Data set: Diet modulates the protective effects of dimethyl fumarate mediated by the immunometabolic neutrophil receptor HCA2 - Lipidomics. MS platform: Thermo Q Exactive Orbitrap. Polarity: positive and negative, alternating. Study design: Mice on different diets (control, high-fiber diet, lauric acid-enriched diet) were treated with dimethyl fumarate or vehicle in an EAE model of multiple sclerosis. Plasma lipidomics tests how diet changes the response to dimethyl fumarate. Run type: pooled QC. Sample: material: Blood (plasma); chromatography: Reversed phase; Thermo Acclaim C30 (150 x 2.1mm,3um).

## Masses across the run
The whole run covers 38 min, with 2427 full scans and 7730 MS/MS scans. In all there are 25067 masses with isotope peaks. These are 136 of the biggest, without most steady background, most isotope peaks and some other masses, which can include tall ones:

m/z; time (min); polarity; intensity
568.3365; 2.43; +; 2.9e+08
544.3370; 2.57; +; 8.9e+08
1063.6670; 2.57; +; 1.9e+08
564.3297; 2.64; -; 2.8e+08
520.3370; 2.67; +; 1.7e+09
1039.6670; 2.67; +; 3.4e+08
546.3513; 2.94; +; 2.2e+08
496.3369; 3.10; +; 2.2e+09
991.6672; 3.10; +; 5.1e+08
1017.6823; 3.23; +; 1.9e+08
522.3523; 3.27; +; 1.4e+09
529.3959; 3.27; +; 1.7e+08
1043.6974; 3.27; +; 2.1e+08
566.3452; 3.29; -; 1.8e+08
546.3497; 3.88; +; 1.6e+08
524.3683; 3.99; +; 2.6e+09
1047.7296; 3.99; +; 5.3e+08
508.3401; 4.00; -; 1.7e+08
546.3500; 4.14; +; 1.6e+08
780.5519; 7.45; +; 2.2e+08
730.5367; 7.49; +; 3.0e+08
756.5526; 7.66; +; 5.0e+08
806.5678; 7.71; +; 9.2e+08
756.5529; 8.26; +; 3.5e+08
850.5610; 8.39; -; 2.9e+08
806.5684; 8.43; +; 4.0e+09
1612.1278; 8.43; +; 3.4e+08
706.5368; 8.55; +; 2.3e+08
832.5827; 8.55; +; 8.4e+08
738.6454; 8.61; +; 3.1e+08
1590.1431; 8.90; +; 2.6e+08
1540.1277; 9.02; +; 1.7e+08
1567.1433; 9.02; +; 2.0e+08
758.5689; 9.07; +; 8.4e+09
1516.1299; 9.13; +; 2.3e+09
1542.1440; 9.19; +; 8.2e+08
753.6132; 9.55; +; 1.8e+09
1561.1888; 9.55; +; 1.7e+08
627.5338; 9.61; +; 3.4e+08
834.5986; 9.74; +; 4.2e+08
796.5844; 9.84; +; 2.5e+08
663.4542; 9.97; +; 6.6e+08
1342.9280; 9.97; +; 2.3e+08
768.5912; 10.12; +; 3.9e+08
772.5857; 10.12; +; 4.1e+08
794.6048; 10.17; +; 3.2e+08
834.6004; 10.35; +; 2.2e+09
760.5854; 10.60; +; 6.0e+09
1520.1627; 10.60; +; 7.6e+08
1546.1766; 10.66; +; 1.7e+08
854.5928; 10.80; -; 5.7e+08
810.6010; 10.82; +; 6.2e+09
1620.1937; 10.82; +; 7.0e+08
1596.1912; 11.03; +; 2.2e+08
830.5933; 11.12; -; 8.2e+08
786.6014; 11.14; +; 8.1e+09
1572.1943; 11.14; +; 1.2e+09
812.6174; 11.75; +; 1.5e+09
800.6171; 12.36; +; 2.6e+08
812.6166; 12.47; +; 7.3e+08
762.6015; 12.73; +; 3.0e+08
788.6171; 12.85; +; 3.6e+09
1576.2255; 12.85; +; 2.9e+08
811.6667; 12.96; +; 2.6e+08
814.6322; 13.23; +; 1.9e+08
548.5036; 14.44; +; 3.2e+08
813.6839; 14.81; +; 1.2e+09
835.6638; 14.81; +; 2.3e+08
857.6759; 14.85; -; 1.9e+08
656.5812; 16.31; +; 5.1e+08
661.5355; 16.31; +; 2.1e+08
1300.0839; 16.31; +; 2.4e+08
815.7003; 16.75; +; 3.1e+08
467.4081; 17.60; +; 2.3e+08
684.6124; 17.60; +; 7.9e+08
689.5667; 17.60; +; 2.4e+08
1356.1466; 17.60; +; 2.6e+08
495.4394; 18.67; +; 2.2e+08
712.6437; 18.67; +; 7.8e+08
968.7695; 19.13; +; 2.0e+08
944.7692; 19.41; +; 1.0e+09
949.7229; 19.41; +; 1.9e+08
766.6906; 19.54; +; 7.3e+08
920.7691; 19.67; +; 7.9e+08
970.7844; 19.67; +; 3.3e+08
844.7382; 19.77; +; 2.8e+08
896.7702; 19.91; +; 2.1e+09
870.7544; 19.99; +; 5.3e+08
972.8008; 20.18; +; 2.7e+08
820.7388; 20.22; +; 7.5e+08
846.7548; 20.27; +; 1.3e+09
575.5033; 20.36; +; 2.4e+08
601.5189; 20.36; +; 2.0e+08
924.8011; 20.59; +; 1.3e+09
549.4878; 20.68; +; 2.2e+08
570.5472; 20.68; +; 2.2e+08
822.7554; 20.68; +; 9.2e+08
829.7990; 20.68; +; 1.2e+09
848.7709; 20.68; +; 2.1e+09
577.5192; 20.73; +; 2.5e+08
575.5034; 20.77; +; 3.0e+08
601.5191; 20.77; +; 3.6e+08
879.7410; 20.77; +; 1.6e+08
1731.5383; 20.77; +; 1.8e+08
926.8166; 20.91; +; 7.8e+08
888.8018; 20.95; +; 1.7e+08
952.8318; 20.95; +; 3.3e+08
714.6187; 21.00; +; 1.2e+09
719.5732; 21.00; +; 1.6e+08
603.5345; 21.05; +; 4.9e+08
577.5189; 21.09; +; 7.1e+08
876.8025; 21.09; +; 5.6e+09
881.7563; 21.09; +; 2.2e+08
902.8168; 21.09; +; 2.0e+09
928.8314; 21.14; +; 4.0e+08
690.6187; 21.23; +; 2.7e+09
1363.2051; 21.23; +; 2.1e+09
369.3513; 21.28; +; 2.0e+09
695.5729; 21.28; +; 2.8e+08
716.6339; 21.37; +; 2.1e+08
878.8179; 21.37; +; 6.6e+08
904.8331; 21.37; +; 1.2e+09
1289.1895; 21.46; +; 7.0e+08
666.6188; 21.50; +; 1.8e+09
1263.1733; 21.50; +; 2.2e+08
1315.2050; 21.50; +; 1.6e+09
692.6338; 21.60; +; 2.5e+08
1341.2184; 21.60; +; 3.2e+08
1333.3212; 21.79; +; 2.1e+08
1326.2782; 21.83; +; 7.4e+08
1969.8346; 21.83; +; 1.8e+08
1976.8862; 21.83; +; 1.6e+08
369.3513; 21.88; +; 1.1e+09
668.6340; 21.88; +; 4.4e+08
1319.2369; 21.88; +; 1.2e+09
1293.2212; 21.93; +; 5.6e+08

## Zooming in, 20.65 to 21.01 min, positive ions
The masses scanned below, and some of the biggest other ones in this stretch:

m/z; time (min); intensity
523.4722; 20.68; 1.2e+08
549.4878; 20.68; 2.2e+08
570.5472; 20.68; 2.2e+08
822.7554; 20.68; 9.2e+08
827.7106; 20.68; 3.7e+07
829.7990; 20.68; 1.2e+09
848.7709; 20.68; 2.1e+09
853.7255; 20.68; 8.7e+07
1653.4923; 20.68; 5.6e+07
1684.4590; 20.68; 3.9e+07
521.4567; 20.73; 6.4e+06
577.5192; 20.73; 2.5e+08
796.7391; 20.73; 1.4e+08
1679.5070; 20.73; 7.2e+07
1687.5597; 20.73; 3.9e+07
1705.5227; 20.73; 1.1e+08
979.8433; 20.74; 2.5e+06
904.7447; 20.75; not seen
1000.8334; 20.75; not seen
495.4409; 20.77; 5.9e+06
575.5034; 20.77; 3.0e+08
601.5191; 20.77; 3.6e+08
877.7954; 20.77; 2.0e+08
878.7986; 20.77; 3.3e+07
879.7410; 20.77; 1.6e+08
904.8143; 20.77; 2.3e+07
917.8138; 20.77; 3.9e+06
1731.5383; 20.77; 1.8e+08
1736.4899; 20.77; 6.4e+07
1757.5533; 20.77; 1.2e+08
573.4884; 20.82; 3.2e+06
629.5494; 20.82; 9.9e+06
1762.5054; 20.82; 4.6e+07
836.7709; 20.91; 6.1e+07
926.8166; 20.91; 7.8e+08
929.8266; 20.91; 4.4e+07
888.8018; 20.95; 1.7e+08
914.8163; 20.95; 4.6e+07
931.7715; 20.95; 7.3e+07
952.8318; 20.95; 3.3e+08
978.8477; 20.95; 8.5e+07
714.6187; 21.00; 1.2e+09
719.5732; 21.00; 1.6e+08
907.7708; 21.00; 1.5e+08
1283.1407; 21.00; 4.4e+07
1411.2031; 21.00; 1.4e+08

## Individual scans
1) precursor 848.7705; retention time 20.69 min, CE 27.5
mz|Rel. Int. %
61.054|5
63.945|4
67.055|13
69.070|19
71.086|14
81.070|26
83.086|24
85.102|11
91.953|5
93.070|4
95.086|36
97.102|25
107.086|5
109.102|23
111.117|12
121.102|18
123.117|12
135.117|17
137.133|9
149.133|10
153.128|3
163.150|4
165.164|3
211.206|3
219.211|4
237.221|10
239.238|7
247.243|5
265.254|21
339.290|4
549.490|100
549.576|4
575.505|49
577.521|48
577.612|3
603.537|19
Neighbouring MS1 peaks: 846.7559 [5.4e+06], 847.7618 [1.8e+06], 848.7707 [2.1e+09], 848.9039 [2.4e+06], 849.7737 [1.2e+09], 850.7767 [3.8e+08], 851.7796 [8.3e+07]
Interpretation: Level 3: TG 50:2 | C53H98O6 | [M+NH4]+. Only the total of carbons and double bonds is known.
Peak assignments:
- 603.537: C39H71O4+
- 577.521: C37H69O4+
- 575.505: C37H67O4+
- 549.490: C35H65O4+
- 265.254: C18H33O+
- 247.243: C18H31+
- 239.238: C16H31O+
- 237.221: C16H29O+
- 149.133: C11H17+
- 137.133: C10H17+
- 135.117: C10H15+
- 123.117: C9H15+
- 121.102: C9H13+
- 111.117: C8H15+
- 109.102: C8H13+
- 107.086: C8H11+
- 97.102: C7H13+
- 95.086: C7H11+
- 85.102: C6H13+
- 83.086: C6H11+
- 81.070: C6H9+
- 71.086: C5H11+
- 69.070: C5H9+
- 67.055: C5H7+

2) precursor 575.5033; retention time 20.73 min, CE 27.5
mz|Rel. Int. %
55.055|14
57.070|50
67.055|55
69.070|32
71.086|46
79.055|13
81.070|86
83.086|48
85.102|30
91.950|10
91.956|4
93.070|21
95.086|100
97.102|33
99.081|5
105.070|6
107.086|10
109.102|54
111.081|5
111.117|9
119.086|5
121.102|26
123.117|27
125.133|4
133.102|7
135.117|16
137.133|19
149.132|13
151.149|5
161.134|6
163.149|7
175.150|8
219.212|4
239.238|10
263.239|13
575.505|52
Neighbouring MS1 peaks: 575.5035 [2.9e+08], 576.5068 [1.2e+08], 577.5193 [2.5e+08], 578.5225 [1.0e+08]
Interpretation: Composition C37H67O4+; not identified further.
Peak assignments:
- 575.505: C37H67O4+ precursor
- 263.239: C18H31O+
- 239.238: C16H31O+
- 175.150: C13H19+
- 163.149: C12H19+
- 161.134: C12H17+
- 151.149: C11H19+
- 149.132: C11H17+
- 137.133: C10H17+
- 135.117: C10H15+
- 133.102: C10H13+
- 125.133: C9H17+
- 123.117: C9H15+
- 121.102: C9H13+
- 119.086: C9H11+
- 111.117: C8H15+
- 111.081: C7H11O+
- 109.102: C8H13+
- 107.086: C8H11+
- 105.070: C8H9+
- 99.081: C6H11O+
- 97.102: C7H13+
- 95.086: C7H11+
- 93.070: C7H9+
- 85.102: C6H13+
- 83.086: C6H11+
- 81.070: C6H9+
- 79.055: C6H7+
- 71.086: C5H11+
- 69.070: C5H9+
- 67.055: C5H7+
- 57.070: C4H9+
- 55.055: C4H7+

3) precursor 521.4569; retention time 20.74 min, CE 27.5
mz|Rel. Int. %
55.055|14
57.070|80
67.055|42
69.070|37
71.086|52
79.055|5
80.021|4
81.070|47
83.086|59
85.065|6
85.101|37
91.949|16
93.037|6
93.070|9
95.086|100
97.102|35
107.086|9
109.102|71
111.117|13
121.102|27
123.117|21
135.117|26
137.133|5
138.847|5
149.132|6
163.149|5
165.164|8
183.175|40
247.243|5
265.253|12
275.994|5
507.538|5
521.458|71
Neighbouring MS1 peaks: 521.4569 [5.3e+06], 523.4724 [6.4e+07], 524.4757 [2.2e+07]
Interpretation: Ion C33H61O4+, likely [M+H-H2O]+ of C33H62O5; structure open.
Peak assignments:
- 521.458: C33H61O4+ precursor
- 265.253: C18H33O+
- 247.243: C18H31+
- 183.175: C12H23O+
- 165.164: C12H21+
- 163.149: C12H19+
- 149.132: C11H17+
- 137.133: C10H17+
- 135.117: C10H15+
- 123.117: C9H15+
- 121.102: C9H13+
- 111.117: C8H15+
- 109.102: C8H13+
- 107.086: C8H11+
- 97.102: C7H13+
- 95.086: C7H11+
- 93.070: C7H9+
- 85.101: C6H13+
- 85.065: C5H9O+
- 83.086: C6H11+
- 81.070: C6H9+
- 79.055: C6H7+
- 71.086: C5H11+
- 69.070: C5H9+
- 67.055: C5H7+
- 57.070: C4H9+
- 55.055: C4H7+

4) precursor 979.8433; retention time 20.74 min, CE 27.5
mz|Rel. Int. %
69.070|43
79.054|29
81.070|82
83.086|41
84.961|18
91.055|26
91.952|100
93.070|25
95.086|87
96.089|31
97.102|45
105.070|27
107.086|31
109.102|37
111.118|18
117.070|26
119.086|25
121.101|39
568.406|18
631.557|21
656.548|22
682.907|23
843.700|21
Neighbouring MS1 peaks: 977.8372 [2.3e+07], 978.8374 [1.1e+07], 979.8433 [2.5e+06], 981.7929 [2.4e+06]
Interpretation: Tentative composition C62H111N2O6+. Another ion of the same compound would help confirm this.
Peak assignments:
- 631.557: C43H71N2O+
- 568.406: C35H54NO5+
- 121.101: C9H13+
- 119.086: C9H11+
- 117.070: C9H9+
- 111.118: C8H15+
- 109.102: C8H13+
- 107.086: C8H11+
- 105.070: C8H9+
- 97.102: C7H13+
- 95.086: C7H11+
- 93.070: C7H9+
- 91.055: C7H7+
- 83.086: C6H11+
- 81.070: C6H9+
- 79.054: C6H7+
- 69.070: C5H9+

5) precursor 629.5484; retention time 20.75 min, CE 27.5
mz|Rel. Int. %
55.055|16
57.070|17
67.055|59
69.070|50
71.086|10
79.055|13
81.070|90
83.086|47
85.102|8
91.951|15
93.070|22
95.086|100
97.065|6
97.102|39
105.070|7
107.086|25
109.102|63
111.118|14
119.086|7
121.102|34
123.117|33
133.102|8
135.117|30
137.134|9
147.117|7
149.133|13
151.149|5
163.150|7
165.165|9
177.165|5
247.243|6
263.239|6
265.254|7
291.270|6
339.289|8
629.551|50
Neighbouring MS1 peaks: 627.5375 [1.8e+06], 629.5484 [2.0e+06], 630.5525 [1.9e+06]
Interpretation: Tentative composition C41H73O4+.
Peak assignments:
- 629.551: C41H73O4+ precursor
- 339.289: C21H39O3+
- 291.270: C20H35O+
- 265.254: C18H33O+
- 263.239: C18H31O+
- 247.243: C18H31+
- 177.165: C13H21+
- 165.165: C12H21+
- 163.150: C12H19+
- 151.149: C11H19+
- 149.133: C11H17+
- 147.117: C11H15+
- 137.134: C10H17+
- 135.117: C10H15+
- 133.102: C10H13+
- 123.117: C9H15+
- 121.102: C9H13+
- 119.086: C9H11+
- 111.118: C8H15+
- 109.102: C8H13+
- 107.086: C8H11+
- 105.070: C8H9+
- 97.102: C7H13+
- 97.065: C6H9O+
- 95.086: C7H11+
- 93.070: C7H9+
- 85.102: C6H13+
- 83.086: C6H11+
- 81.070: C6H9+
- 79.055: C6H7+
- 71.086: C5H11+
- 69.070: C5H9+
- 67.055: C5H7+
- 57.070: C4H9+
- 55.055: C4H7+

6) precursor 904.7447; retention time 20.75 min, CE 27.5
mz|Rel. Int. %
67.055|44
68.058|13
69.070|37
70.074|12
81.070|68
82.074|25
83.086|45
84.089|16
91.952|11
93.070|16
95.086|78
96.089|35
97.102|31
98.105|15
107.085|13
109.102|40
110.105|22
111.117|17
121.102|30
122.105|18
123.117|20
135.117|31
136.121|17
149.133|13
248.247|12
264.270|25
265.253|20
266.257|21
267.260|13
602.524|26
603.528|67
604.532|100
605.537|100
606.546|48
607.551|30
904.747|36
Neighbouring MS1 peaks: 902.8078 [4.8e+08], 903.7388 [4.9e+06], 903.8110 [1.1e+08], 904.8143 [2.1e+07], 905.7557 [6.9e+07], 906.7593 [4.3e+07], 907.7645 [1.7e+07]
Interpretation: Composition C57H100NaO6+; not identified further. The selected precursor is its M+1 isotope peak.

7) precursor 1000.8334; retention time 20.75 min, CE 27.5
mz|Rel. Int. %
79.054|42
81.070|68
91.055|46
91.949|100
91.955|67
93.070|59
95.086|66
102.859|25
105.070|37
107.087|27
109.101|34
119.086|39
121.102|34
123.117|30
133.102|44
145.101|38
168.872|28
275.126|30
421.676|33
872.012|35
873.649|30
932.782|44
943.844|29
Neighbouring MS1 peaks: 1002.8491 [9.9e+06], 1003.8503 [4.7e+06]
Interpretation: Tentative composition C65H110NO6+.
Peak assignments:
- 932.782: C64H102NO3+
- 145.101: C11H13+
- 133.102: C10H13+
- 123.117: C9H15+
- 121.102: C9H13+
- 119.086: C9H11+
- 109.101: C8H13+
- 107.087: C8H11+
- 105.070: C8H9+
- 95.086: C7H11+
- 93.070: C7H9+
- 91.055: C7H7+
- 81.070: C6H9+
- 79.054: C6H7+

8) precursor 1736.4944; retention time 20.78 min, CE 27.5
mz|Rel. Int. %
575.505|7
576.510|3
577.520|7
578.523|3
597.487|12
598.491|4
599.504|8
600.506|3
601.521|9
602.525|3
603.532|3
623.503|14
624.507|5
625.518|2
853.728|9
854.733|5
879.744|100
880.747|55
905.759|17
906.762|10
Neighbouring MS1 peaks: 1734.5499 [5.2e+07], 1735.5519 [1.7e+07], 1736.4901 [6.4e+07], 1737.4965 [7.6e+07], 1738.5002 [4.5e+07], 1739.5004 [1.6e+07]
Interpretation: Composition C110H200NaO12+; not identified further. Another ion of the same compound would help confirm this. Some main peaks are unassigned, so the spectrum may be mixed.

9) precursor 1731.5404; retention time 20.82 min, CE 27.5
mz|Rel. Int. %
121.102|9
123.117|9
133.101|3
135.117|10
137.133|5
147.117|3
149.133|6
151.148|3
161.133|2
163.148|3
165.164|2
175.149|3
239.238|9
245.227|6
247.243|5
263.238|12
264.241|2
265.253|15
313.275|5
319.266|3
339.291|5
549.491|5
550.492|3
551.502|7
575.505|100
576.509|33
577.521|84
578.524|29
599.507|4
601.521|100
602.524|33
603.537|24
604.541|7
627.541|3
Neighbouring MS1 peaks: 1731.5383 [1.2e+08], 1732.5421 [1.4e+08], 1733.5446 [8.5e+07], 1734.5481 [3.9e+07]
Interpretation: Composition C110H204NO12+; not identified further. Another ion of the same compound would help confirm this. Some main peaks are unassigned, so the spectrum may be mixed.

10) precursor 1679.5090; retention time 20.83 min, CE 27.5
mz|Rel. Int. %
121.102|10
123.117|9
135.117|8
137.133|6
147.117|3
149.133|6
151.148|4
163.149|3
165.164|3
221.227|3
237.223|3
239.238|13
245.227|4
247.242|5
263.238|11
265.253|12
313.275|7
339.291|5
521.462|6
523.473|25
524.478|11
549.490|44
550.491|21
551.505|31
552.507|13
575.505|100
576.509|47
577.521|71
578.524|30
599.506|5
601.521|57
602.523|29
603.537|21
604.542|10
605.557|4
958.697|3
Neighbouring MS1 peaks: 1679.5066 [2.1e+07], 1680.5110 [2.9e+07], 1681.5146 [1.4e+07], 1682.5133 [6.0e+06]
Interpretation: Appears at about the same time as scan 1, and the two masses fit one molecule, C53H98O6, as [M+NH4]+ there and [2M+NH4]+ here. So this ion is probably C106H200NO12+.

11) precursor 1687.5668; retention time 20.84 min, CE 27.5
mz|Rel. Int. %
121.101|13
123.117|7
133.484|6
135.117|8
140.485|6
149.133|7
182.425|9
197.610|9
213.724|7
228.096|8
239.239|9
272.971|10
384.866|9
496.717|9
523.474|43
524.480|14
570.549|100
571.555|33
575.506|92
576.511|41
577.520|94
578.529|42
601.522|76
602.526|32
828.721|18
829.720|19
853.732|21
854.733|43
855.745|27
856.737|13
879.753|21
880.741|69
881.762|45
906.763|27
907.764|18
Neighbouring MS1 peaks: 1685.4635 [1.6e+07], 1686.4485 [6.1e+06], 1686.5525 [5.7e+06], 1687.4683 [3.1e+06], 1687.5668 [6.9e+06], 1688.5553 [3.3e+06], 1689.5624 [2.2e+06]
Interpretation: Tentative composition C106H208NO12+. Another ion of the same compound would help confirm this. Some main peaks are unassigned, so the spectrum may be mixed.

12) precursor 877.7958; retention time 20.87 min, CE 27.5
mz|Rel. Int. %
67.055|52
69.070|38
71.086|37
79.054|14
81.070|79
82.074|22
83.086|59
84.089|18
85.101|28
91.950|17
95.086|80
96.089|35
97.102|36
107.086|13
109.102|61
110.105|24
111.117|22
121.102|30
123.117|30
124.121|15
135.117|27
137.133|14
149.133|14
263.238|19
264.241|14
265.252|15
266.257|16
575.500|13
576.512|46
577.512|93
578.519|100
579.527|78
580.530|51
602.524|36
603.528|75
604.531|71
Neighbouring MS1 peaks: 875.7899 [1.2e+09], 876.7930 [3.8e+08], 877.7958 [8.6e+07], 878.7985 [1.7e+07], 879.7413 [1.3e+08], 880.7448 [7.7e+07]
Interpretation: Tentative composition C54H105N2O6+. Another ion of the same compound would help confirm this.
Peak assignments:
- 604.531: C38H70NO4+
- 580.530: C36H70NO4+
- 578.519: C36H68NO4+
- 575.500: C32H67N2O6+
- 265.252: C18H33O+
- 263.238: C18H31O+
- 149.133: C11H17+
- 137.133: C10H17+
- 135.117: C10H15+
- 123.117: C9H15+
- 121.102: C9H13+
- 111.117: C8H15+
- 109.102: C8H13+
- 107.086: C8H11+
- 97.102: C7H13+
- 95.086: C7H11+
- 85.101: C6H13+
- 83.086: C6H11+
- 81.070: C6H9+
- 79.054: C6H7+
- 71.086: C5H11+
- 69.070: C5H9+
- 67.055: C5H7+

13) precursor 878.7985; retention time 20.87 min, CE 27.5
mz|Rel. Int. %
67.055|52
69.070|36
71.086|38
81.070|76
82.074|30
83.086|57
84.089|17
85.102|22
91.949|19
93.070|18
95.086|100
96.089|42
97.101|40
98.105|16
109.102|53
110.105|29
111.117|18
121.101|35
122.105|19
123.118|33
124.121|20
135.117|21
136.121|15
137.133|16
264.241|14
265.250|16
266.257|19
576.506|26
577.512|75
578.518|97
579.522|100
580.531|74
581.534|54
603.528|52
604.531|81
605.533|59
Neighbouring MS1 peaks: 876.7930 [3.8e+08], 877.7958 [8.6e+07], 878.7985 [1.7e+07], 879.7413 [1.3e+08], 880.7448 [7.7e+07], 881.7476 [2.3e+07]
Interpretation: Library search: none. Formula: undetermined. Fragments with one fitting formula: 137.133 C10H17+, 135.117 C10H15+, 123.118 C9H15+, 121.101 C9H13+, 111.117 C8H15+, 109.102 C8H13+, 97.101 C7H13+, 95.086 C7H11+, 93.070 C7H9+, 85.102 C6H13+, 83.086 C6H11+, 81.070 C6H9+, 71.086 C5H11+, 69.070 C5H9+, 67.055 C5H7+.

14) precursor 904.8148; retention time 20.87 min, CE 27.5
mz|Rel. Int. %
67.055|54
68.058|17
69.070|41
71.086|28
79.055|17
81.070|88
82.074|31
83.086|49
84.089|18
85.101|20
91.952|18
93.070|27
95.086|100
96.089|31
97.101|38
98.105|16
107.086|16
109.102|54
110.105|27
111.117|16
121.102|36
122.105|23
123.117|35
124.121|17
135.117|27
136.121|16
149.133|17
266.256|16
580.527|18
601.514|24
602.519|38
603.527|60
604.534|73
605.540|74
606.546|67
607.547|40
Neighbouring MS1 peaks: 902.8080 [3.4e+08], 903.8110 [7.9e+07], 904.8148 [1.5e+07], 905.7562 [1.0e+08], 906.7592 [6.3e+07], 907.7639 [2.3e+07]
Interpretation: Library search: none. Formula: undetermined. Fragments with one fitting formula: 149.133 C11H17+, 135.117 C10H15+, 123.117 C9H15+, 121.102 C9H13+, 111.117 C8H15+, 109.102 C8H13+, 107.086 C8H11+, 97.101 C7H13+, 95.086 C7H11+, 93.070 C7H9+, 85.101 C6H13+, 83.086 C6H11+, 81.070 C6H9+, 79.055 C6H7+, 71.086 C5H11+, 69.070 C5H9+, 67.055 C5H7+.

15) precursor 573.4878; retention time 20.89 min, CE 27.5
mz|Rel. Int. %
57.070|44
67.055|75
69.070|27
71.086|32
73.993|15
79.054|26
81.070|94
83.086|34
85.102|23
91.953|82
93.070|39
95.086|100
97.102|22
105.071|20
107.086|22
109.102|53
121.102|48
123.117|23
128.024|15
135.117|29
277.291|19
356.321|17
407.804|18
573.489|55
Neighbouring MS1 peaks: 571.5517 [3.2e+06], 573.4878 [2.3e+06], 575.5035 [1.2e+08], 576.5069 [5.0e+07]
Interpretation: Tentative composition C37H65O4+. The call may need more than this one scan.
Peak assignments:
- 573.489: C37H65O4+ precursor
- 277.291: C20H37+
- 135.117: C10H15+
- 123.117: C9H15+
- 121.102: C9H13+
- 109.102: C8H13+
- 107.086: C8H11+
- 105.071: C8H9+
- 97.102: C7H13+
- 95.086: C7H11+
- 93.070: C7H9+
- 85.102: C6H13+
- 83.086: C6H11+
- 81.070: C6H9+
- 79.054: C6H7+
- 71.086: C5H11+
- 69.070: C5H9+
- 67.055: C5H7+
- 57.070: C4H9+

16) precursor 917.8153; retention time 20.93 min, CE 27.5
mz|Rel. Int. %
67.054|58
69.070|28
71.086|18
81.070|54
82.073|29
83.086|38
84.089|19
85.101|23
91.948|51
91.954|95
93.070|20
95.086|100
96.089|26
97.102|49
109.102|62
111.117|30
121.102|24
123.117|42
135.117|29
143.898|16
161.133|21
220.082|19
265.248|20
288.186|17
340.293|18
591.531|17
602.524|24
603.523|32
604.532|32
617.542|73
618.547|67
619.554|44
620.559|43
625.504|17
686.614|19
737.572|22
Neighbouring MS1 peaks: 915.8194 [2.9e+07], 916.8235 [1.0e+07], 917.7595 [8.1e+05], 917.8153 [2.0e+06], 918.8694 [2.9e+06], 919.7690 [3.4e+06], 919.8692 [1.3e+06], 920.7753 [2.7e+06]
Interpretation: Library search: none. Formula: undetermined. Fragments with one fitting formula: 161.133 C12H17+, 123.117 C9H15+, 121.102 C9H13+, 111.117 C8H15+, 109.102 C8H13+, 97.102 C7H13+, 95.086 C7H11+, 93.070 C7H9+, 85.101 C6H13+, 83.086 C6H11+, 81.070 C6H9+, 71.086 C5H11+, 69.070 C5H9+, 67.054 C5H7+.

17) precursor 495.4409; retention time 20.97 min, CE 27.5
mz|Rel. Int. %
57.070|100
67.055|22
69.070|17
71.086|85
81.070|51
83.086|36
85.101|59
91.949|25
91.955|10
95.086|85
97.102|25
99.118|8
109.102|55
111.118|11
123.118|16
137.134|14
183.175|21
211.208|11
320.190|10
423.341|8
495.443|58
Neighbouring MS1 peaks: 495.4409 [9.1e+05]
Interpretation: Tentative composition C31H59O4+.
Peak assignments:
- 495.443: C31H59O4+ precursor
- 211.208: C14H27O+
- 183.175: C12H23O+
- 137.134: C10H17+
- 123.118: C9H15+
- 111.118: C8H15+
- 109.102: C8H13+
- 99.118: C7H15+
- 97.102: C7H13+
- 95.086: C7H11+
- 85.101: C6H13+
- 83.086: C6H11+
- 81.070: C6H9+
- 71.086: C5H11+
- 69.070: C5H9+
- 67.055: C5H7+
- 57.070: C4H9+

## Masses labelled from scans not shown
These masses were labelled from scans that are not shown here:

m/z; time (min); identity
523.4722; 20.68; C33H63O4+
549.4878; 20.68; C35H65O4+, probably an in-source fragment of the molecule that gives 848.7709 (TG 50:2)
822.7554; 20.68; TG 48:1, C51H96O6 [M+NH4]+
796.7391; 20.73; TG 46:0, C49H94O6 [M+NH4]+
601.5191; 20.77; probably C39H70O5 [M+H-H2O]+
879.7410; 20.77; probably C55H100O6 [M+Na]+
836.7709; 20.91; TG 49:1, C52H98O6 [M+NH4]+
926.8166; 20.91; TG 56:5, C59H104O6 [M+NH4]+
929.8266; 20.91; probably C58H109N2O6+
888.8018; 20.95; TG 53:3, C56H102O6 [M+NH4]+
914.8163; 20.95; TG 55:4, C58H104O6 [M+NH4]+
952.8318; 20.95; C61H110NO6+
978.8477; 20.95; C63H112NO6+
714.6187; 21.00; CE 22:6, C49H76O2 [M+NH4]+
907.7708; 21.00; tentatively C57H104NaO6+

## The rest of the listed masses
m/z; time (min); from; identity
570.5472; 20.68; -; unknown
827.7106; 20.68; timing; probably [M+Na]+ of the molecule that gives 822.7554 (TG 48:1)
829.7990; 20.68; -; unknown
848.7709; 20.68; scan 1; TG 50:2, C53H98O6 [M+NH4]+
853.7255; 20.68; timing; probably [M+Na]+ of the molecule that gives 848.7709 (TG 50:2)
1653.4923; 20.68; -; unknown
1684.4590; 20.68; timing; probably [2M+Na]+ of the molecule that gives 848.7709 (TG 50:2)
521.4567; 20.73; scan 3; probably C33H62O5 [M+H-H2O]+
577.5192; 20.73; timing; probably an in-source fragment of the molecule that gives 848.7709 (TG 50:2)
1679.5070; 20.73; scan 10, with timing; probably [2M+NH4]+ of the molecule that gives 848.7709 (TG 50:2)
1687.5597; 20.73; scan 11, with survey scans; probably an isotope peak of 1686.5583, and not the ion that its scan alone suggests
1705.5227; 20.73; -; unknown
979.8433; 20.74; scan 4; tentatively C62H111N2O6+
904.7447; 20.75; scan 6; perhaps an isotope peak of C57H100NaO6+ (not in the survey scan, so doubtful)
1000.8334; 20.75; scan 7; tentatively C65H110NO6+ (not in the survey scan, so doubtful)
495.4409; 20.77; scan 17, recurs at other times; tentatively C31H59O4+ (perhaps background, or a peak's tail)
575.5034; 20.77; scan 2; C37H67O4+
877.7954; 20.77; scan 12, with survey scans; probably an isotope peak of 874.7870, and not the ion that its scan alone suggests
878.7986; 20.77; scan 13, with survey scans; probably an isotope peak of 874.7870
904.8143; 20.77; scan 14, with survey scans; probably an isotope peak of 900.8015
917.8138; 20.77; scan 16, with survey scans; probably an isotope peak of 916.8108
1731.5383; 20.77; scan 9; probably C110H204NO12+ (the spectrum may be mixed)
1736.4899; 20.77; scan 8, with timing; probably [2M+Na]+ of the molecule that gives 879.7410 (C55H100O6)
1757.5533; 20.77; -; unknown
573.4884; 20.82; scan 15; tentatively C37H65O4+
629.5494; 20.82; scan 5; tentatively C41H73O4+
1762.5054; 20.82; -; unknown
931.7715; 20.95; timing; probably [M+Na]+ of the molecule that gives 926.8166 (TG 56:5)
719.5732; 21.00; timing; probably [M+Na]+ of the molecule that gives 714.6187 (CE 22:6)
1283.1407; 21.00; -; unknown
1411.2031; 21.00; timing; probably [2M+NH4]+ of the molecule that gives 714.6187 (CE 22:6)

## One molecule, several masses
- At 20.68 min, 6 masses probably come from one molecule, TG 50:2 (C53H98O6): 848.7709 [M+NH4]+, 853.7255 [M+Na]+, 1684.4590 [2M+Na]+, 1679.5070 [2M+NH4]+, 549.4878 fragment and 577.5192 fragment.
- At 20.68 min, 2 masses probably come from one molecule, TG 48:1 (C51H96O6): 822.7554 [M+NH4]+ and 827.7106 [M+Na]+.
- At 20.77 min, 2 masses probably come from one molecule, C55H100O6: 879.7410 [M+Na]+ and 1736.4899 [2M+Na]+.
- At 20.91 min, 2 masses probably come from one molecule, TG 56:5 (C59H104O6): 926.8166 [M+NH4]+ and 931.7715 [M+Na]+.
- At 21.00 min, 3 masses probably come from one molecule, CE 22:6 (C49H76O2): 714.6187 [M+NH4]+, 719.5732 [M+Na]+ and 1411.2031 [2M+NH4]+.